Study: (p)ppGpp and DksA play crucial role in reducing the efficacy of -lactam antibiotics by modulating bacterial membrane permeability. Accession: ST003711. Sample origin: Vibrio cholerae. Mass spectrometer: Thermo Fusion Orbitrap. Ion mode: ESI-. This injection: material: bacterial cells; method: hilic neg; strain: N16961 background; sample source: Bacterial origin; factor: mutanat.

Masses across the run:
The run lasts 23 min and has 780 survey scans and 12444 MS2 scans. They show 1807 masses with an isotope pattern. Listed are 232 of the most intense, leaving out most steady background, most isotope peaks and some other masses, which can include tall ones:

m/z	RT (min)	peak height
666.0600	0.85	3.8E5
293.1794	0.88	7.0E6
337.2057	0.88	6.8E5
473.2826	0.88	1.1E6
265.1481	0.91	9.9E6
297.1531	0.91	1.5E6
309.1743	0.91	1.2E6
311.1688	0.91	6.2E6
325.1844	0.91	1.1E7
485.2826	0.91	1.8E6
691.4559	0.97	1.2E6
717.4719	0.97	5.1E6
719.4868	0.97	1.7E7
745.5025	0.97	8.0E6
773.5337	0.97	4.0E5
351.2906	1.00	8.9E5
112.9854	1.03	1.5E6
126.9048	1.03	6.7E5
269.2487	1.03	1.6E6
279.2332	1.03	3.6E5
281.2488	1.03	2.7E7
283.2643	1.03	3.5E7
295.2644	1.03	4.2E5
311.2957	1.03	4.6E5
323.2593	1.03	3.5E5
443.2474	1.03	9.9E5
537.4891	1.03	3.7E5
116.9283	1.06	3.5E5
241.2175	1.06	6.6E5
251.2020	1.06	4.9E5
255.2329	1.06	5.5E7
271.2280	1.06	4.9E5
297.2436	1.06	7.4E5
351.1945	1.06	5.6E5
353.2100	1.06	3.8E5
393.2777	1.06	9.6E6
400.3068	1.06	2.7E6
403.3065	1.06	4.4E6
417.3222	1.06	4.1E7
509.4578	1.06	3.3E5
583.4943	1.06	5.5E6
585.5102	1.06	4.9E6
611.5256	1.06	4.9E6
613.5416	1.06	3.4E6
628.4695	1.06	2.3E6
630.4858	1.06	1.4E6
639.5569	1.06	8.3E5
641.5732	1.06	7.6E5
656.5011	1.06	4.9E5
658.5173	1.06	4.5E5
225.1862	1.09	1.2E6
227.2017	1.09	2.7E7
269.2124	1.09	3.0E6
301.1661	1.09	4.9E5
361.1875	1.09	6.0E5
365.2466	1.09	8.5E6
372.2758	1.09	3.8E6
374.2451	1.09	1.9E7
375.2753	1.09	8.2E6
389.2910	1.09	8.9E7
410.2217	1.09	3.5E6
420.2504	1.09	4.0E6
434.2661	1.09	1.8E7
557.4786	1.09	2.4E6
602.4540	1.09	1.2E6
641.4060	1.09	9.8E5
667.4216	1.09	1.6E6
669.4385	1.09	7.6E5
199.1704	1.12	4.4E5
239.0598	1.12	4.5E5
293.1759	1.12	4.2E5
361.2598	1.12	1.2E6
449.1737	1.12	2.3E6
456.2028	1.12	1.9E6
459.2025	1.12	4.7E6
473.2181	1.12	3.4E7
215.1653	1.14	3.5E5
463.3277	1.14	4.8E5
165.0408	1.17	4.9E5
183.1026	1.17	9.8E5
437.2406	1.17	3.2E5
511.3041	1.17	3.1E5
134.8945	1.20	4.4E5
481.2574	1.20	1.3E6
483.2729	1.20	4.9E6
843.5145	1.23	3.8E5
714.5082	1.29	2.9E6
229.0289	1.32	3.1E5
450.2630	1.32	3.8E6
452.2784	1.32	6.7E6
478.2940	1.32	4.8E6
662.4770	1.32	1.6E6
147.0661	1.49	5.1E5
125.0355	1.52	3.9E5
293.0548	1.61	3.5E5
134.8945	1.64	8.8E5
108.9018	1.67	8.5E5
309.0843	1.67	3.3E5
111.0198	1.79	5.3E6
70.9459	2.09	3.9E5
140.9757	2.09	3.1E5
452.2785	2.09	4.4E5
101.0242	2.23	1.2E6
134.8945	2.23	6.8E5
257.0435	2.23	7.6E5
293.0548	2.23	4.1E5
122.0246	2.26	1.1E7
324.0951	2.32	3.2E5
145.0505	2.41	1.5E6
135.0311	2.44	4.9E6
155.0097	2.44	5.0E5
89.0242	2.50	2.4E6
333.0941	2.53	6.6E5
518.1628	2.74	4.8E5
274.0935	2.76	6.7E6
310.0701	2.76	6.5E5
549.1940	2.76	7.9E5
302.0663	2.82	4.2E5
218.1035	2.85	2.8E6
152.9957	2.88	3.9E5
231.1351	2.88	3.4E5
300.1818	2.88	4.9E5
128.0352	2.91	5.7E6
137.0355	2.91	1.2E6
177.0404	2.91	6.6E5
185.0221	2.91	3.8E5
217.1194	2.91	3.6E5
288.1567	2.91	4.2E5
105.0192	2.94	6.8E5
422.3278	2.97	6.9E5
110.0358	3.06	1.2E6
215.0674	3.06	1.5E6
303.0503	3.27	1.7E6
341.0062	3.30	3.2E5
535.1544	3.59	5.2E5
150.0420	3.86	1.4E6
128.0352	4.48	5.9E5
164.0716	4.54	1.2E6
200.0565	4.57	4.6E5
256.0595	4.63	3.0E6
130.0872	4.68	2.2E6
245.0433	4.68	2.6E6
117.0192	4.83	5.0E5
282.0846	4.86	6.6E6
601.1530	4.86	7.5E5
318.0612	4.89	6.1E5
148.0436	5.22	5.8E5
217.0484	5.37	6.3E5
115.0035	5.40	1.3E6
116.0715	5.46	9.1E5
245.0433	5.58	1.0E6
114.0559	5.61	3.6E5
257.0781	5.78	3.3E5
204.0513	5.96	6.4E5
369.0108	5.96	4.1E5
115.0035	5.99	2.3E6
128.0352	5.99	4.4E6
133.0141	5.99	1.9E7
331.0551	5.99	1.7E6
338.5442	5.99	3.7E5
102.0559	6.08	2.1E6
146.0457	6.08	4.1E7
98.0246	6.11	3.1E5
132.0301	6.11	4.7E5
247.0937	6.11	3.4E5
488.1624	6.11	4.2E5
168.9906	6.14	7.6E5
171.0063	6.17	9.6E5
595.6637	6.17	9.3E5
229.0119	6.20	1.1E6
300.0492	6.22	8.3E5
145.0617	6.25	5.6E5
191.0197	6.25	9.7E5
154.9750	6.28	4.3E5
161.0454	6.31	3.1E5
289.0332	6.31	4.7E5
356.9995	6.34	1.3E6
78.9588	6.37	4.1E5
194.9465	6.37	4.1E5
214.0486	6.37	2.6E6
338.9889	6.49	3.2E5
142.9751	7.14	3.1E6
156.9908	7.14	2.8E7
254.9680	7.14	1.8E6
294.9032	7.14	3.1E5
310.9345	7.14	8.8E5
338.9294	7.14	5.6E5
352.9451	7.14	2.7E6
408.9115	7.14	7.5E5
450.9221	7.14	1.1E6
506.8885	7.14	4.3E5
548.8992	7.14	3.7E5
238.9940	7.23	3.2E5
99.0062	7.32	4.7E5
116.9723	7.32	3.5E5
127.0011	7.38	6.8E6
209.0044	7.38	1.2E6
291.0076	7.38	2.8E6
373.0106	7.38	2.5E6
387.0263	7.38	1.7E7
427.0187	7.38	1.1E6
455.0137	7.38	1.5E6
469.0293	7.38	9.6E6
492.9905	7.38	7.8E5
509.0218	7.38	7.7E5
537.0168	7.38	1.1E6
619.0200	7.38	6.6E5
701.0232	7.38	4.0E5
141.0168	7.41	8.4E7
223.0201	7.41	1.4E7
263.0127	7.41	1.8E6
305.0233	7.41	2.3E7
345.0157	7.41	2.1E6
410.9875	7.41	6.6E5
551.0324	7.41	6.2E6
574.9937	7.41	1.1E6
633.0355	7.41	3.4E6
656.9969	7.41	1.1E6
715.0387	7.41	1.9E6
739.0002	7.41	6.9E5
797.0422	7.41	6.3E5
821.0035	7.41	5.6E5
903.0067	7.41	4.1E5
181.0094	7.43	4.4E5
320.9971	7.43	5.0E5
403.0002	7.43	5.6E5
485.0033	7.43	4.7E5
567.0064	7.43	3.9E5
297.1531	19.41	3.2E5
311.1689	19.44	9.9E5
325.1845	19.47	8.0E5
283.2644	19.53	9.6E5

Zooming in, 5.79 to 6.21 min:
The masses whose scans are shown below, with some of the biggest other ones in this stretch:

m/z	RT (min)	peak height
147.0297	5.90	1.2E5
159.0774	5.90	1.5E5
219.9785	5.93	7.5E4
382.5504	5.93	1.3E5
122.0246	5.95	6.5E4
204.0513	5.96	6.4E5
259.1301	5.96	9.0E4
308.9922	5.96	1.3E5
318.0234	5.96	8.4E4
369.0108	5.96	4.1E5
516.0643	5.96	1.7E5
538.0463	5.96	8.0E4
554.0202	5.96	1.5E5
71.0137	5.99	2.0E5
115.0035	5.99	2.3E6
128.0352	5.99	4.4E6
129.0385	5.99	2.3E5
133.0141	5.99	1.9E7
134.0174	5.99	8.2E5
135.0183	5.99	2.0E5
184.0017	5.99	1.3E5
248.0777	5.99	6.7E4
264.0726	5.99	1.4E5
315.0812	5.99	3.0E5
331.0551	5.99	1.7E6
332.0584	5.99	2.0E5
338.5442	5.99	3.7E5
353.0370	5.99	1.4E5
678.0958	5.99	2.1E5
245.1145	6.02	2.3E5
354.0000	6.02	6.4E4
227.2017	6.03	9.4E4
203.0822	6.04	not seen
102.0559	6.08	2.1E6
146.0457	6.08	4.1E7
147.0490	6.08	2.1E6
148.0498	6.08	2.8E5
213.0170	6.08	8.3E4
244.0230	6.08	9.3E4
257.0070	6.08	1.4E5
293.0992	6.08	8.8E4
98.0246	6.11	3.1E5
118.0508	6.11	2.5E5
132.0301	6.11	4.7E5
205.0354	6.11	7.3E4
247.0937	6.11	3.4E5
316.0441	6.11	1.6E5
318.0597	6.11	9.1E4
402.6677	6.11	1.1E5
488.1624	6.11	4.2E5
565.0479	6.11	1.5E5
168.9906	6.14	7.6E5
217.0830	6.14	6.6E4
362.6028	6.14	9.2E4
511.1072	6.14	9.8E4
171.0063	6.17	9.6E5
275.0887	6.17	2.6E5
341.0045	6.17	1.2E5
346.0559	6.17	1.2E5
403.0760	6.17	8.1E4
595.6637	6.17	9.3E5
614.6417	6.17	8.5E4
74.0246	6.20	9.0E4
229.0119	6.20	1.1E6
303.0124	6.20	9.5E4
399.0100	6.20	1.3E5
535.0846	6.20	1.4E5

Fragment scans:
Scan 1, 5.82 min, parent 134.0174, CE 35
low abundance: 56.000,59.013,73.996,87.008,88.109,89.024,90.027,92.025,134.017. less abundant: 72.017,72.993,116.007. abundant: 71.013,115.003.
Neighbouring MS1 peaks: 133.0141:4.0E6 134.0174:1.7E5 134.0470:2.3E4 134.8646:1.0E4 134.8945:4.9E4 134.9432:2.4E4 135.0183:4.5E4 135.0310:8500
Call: [M-H]- of C4H6O5, probably Malic acid, O=C(O)CC(O)C(=O)O. What was isolated is the M+1 isotope of that ion.

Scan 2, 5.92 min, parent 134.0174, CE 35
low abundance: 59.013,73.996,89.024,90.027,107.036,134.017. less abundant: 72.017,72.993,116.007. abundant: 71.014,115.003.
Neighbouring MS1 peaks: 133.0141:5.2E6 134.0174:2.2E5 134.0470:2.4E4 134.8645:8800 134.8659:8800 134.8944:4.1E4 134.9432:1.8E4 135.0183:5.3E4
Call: [M-H]- of C4H6O5, probably Malic acid, O=C(O)CC(O)C(=O)O. What was isolated is the M+1 isotope of that ion.

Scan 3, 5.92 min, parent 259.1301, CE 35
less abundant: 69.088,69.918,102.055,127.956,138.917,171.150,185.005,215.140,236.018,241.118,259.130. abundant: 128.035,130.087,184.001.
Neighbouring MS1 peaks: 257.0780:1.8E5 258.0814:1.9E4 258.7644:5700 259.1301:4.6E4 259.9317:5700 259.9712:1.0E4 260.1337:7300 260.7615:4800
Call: The ion is C11H19N2O5-. This scan alone may not settle the call. Some main peaks are unassigned, so the spectrum may be mixed.

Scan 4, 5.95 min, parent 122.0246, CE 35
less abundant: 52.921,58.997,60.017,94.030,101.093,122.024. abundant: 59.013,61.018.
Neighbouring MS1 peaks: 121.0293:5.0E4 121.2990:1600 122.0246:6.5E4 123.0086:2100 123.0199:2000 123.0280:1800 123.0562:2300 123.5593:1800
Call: C6H4NO2-; most likely C6H5NO2 as [M-H]-. No structure assigned.

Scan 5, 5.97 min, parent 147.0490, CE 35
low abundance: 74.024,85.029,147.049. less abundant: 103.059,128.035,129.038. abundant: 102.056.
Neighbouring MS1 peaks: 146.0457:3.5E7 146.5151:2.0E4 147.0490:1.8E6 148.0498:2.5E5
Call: [M-H]- of C5H9NO4, probably glutamic acid, NC(CCC(=O)O)C(=O)O. Class: Carboxylic acids and derivatives. What was isolated is the M+1 isotope of that ion.

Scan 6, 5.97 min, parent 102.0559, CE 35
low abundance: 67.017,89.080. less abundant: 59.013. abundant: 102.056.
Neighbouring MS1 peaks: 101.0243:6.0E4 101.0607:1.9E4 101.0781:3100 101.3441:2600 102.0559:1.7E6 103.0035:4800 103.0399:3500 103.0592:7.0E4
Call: The ion is C4H8NO2-. May be an in-source fragment.
Peak formulas, by exact mass:
102.056 precursor
59.013 C2H3O2- loss of C2H5N

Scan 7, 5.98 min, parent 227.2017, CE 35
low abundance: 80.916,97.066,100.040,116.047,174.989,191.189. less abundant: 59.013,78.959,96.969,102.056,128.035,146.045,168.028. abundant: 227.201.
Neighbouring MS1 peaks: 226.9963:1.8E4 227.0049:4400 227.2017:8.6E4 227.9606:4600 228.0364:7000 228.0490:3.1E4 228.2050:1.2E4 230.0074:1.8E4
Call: C14H27O2-; most likely C14H28O2 as [M-H]-. No structure assigned. Some main peaks are unassigned, so the spectrum may be mixed.

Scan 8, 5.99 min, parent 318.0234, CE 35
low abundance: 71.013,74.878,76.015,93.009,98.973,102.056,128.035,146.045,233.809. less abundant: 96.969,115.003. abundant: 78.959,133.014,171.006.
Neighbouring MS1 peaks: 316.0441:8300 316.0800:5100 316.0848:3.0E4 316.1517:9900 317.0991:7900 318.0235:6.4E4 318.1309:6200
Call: Formula candidates: C7H13NO11P- 0.67. If right, neutral C7H14NO11P, [M-H]-. If C7H13NO11P-: fragments: 171.006 C3H8O6P-, 146.045 C5H8NO4-, 133.014 C4H5O5-, 128.035 C5H6NO3-, 115.003 C4H3O4-, 102.056 C4H8NO2-, 96.969 H2O4P-, 78.959 O3P-, 71.013 C3H3O2-. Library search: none.

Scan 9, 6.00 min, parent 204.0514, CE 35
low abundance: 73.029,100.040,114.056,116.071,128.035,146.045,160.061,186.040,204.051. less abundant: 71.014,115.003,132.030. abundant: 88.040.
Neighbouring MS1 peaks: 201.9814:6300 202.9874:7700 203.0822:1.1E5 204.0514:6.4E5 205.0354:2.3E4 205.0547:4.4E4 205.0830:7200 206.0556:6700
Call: The ion is C7H10NO6-. Class: Carboxylic acids and derivatives.
Peak formulas, by exact mass:
204.051 precursor
132.030 C4H6NO4- loss of C3H4O2
116.071 C5H10NO2- loss of C2O4
115.003 C4H3O4- loss of C3H7NO2
88.040 C3H6NO2-
71.014 C3H3O2-

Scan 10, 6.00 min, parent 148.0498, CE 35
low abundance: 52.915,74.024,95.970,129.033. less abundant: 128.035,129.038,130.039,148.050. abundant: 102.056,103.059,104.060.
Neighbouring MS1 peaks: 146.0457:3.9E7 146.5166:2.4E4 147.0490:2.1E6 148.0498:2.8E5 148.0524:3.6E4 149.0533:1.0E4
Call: Neutral losses: H2O to 130.039, CO2 to 104.060. No confident formula. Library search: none.

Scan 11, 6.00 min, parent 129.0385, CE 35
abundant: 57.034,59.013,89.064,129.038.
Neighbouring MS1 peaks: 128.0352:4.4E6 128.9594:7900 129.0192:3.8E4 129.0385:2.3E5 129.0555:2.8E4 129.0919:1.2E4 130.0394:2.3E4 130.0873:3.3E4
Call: Tentative composition C5H6NO3-. What was isolated is the M+1 isotope of that ion.

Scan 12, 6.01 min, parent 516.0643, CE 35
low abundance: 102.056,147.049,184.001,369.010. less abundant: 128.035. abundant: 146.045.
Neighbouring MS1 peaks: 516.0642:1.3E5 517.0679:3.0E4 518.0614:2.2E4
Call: Level 4: C14H21F3NO14S-.
Peak formulas, by exact mass:
146.045 C5H8NO4-
102.056 C4H8NO2-

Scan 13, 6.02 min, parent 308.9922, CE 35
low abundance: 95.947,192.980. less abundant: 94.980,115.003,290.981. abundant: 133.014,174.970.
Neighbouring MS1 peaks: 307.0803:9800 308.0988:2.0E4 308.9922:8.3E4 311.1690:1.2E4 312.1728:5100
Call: Ion C9H9O10S-; neutral C9H10O10S, RDBE 5; structure open.
Peak formulas, by exact mass:
290.981 C9H7O9S- loss of H2O
192.980 C5H5O6S-
174.970 C5H3O5S-
133.014 C4H5O5-
115.003 C4H3O4-
94.980 CH3O3S-

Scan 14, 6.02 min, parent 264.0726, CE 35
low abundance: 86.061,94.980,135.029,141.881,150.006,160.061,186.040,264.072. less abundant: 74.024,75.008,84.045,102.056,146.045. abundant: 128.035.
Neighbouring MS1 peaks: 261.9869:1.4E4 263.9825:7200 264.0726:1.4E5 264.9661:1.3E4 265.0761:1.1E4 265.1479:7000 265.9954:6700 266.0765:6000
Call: The ion is C9H14NO8-. Class: Carboxylic acids and derivatives.
Peak formulas, by exact mass:
264.072 precursor
186.040 C7H8NO5- loss of C2H6O3
160.061 C6H10NO4-
146.045 C5H8NO4-
135.029 C4H7O5-
128.035 C5H6NO3-
102.056 C4H8NO2-
86.061 C4H8NO-
84.045 C4H6NO-
75.008 C2H3O3-
74.024 C2H4NO2-

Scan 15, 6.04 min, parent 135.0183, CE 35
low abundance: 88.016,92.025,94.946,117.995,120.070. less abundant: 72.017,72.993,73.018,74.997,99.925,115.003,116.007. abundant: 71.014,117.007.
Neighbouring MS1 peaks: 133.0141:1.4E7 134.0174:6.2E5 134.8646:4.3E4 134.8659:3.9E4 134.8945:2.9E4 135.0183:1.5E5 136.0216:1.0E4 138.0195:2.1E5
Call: Neutral losses: H2O to 117.007, C2H4O2 to 74.997. No confident formula. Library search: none.

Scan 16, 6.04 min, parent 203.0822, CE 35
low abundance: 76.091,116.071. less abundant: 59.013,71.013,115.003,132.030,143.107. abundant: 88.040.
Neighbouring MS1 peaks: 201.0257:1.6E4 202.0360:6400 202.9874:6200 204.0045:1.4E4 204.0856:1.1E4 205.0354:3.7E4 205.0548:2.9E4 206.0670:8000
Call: Formula candidates: C11H11N2O2- 0.39. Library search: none.

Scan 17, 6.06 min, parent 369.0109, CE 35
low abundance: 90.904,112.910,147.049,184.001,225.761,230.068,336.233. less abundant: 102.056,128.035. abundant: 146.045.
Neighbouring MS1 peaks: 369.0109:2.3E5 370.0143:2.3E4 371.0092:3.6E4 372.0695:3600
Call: No confident formula. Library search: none.

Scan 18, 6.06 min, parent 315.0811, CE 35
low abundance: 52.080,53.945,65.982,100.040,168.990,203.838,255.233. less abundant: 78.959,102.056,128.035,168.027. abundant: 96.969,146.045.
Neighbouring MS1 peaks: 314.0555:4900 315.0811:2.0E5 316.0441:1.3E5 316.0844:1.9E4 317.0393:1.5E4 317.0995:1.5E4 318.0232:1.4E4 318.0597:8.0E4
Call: The ion is C10H16N2NaO8-. Class: Carboxylic acids and derivatives. Another ion of the same compound would help confirm this.
Peak formulas, by exact mass:
168.027 C5H7NNaO4-
146.045 C5H8NO4-
128.035 C5H6NO3-
102.056 C4H8NO2-
100.040 C4H6NO2-

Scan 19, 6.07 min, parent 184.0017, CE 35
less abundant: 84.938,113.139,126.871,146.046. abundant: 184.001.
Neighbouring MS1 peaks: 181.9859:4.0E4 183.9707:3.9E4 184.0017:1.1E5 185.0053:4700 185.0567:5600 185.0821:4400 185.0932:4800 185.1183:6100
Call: Tentative composition C3H7NO6P-. This scan alone may not settle the call. Some main peaks are unassigned, so the spectrum may be mixed.

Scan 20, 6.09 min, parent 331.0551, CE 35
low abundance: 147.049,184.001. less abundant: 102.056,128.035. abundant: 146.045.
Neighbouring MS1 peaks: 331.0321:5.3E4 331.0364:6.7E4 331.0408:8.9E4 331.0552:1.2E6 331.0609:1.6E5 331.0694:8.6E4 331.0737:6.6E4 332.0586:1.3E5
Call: Tentative composition C8H16N2O10P-. Another ion of the same compound would help confirm this. The spectrum may be mixed.
Peak formulas, by exact mass:
146.045 C5H8NO4-
128.035 C5H6NO3-
102.056 C4H8NO2-

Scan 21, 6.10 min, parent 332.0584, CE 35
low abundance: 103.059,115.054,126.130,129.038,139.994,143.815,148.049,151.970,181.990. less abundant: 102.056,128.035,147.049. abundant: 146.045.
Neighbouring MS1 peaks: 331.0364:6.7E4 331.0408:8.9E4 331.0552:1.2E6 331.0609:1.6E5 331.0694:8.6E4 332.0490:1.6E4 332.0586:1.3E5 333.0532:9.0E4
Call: Tentative composition C10H13N5O6P-. What was isolated is the M+2 isotope of that ion. The spectrum may be mixed.

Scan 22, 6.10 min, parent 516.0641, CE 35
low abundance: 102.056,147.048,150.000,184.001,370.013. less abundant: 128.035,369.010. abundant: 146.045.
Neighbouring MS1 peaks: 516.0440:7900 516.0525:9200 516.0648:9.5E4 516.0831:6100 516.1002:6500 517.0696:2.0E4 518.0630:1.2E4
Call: No confident formula. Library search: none.

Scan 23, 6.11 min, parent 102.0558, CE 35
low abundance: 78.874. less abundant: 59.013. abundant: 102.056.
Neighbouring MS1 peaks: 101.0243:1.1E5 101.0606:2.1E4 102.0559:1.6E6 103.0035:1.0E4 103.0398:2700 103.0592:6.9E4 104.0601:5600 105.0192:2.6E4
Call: C4H8NO2-; most likely C4H9NO2 as [M-H]-. No structure assigned. This scan alone may not settle the call.
Peak formulas, by exact mass:
102.056 precursor
59.013 C2H3O2- loss of C2H5N
Ranked candidates for C4H9NO2 [M-H]-:
3-Aminobutanoic acid, CC(N)CC(=O)O (0.25)
Dimethylglycine, CN(C)CC(=O)O (0.04)
N-methyl-beta-alanine, CNCCC(=O)O (0.03)
N-Ethylglycine, CCNCC(=O)O (0.03)
something else (0.65)

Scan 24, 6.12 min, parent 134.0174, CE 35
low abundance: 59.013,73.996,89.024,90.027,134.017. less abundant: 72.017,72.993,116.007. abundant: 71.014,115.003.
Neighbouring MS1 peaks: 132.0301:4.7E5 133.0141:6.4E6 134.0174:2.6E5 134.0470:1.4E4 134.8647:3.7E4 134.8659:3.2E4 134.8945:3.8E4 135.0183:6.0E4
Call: [M-H]- of C4H6O5, probably Malic acid, O=C(O)CC(O)C(=O)O. What was isolated is the M+1 isotope of that ion.

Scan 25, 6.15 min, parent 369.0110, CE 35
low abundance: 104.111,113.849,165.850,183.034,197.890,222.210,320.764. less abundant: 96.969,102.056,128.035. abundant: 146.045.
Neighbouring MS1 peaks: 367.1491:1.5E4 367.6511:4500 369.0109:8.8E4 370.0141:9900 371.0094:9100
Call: No confident formula. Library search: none.

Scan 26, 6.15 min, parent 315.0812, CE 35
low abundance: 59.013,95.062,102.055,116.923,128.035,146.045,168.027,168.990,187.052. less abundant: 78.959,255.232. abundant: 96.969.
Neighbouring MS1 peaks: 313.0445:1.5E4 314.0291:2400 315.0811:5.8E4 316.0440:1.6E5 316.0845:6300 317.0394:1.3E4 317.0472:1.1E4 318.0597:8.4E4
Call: Tentative composition C10H16N2NaO8-. Another ion of the same compound would help confirm this. Some main peaks are unassigned, so the spectrum may be mixed.

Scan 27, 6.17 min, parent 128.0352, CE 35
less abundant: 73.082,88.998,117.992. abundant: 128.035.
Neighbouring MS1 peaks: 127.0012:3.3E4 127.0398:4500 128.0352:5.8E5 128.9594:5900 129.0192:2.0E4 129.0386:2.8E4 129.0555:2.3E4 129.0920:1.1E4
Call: Tentative composition C5H6NO3-. This scan alone may not settle the call. Some main peaks are unassigned, so the spectrum may be mixed.

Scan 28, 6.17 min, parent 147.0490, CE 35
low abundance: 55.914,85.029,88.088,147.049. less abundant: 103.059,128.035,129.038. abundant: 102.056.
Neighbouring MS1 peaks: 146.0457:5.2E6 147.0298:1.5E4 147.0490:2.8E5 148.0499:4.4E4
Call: C5H8NO4-; most likely C5H9NO4 as [M-H]-. No structure assigned. What was isolated is the M+1 isotope of that ion.

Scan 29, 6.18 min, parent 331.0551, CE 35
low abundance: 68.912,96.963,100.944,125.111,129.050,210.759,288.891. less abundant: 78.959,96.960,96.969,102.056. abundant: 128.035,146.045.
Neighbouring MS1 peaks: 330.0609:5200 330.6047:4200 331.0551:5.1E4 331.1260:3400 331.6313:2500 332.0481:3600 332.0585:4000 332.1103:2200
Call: Tentative composition C8H16N2O10P-. Another ion of the same compound would help confirm this.
Peak formulas, by exact mass:
146.045 C5H8NO4-
128.035 C5H6NO3-
102.056 C4H8NO2-
96.969 H2O4P-
78.959 O3P-

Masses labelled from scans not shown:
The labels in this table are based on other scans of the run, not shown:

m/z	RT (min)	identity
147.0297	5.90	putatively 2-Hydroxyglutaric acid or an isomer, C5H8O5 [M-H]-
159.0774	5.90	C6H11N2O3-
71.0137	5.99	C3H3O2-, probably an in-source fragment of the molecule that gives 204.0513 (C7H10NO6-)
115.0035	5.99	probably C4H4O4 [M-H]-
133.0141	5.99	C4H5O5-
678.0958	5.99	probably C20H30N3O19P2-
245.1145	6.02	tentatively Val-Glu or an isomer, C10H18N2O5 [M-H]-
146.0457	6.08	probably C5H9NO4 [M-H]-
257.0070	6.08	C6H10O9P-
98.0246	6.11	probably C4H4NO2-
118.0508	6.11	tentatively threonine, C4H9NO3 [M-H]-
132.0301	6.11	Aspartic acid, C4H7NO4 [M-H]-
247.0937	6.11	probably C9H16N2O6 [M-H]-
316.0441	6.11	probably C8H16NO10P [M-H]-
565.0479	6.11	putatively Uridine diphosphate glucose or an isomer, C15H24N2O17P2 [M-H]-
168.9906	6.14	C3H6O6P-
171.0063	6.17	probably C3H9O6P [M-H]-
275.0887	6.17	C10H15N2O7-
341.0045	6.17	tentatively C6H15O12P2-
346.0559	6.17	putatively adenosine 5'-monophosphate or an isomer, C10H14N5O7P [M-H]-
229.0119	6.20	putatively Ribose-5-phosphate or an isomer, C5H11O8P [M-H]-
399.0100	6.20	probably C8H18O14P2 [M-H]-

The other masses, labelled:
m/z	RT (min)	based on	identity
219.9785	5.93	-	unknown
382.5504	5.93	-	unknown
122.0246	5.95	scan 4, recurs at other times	probably C6H5NO2 [M-H]- (perhaps background, or a peak's tail)
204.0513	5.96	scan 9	C7H10NO6-
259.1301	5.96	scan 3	probably C11H19N2O5- (the spectrum may be mixed)
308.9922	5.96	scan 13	C9H9O10S-
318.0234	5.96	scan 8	unknown
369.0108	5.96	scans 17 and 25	unknown
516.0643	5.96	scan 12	C14H21F3NO14S-
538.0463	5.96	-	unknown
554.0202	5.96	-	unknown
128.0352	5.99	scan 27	tentatively C5H6NO3- (the spectrum may be mixed)
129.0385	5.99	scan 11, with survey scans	probably an isotope peak of 128.0352
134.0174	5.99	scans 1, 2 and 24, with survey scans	probably an isotope peak of 133.0141
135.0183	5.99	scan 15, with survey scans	probably an isotope peak of 133.0141
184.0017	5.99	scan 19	tentatively C3H7NO6P- (the spectrum may be mixed)
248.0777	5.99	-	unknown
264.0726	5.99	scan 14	C9H14NO8-
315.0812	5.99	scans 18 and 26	probably C10H16N2NaO8-
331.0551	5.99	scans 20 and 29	tentatively C8H16N2O10P- (the spectrum may be mixed)
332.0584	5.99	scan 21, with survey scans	probably an isotope peak of 331.0551
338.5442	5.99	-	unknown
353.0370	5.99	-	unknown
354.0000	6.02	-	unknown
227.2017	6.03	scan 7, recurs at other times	probably C14H28O2 [M-H]- (the spectrum may be mixed) (perhaps background, or a peak's tail)
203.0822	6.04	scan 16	unknown
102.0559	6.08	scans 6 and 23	probably C4H9NO2 [M-H]-
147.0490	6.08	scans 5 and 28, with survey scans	probably an isotope peak of 146.0457
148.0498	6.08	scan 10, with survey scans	probably an isotope peak of 146.0457
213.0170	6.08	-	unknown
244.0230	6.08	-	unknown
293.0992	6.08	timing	probably [2M-H]- of the molecule that gives 146.0457 (C5H9NO4)
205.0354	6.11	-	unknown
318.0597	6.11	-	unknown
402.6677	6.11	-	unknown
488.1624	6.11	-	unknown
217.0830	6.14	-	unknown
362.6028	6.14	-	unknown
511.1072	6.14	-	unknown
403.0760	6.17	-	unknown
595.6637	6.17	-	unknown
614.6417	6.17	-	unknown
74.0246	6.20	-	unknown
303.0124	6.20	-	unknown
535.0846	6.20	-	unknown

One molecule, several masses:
- At 6.08 min, 2 masses probably come from one molecule, C5H9NO4: 146.0457 [M-H]- and 293.0992 [2M-H]-.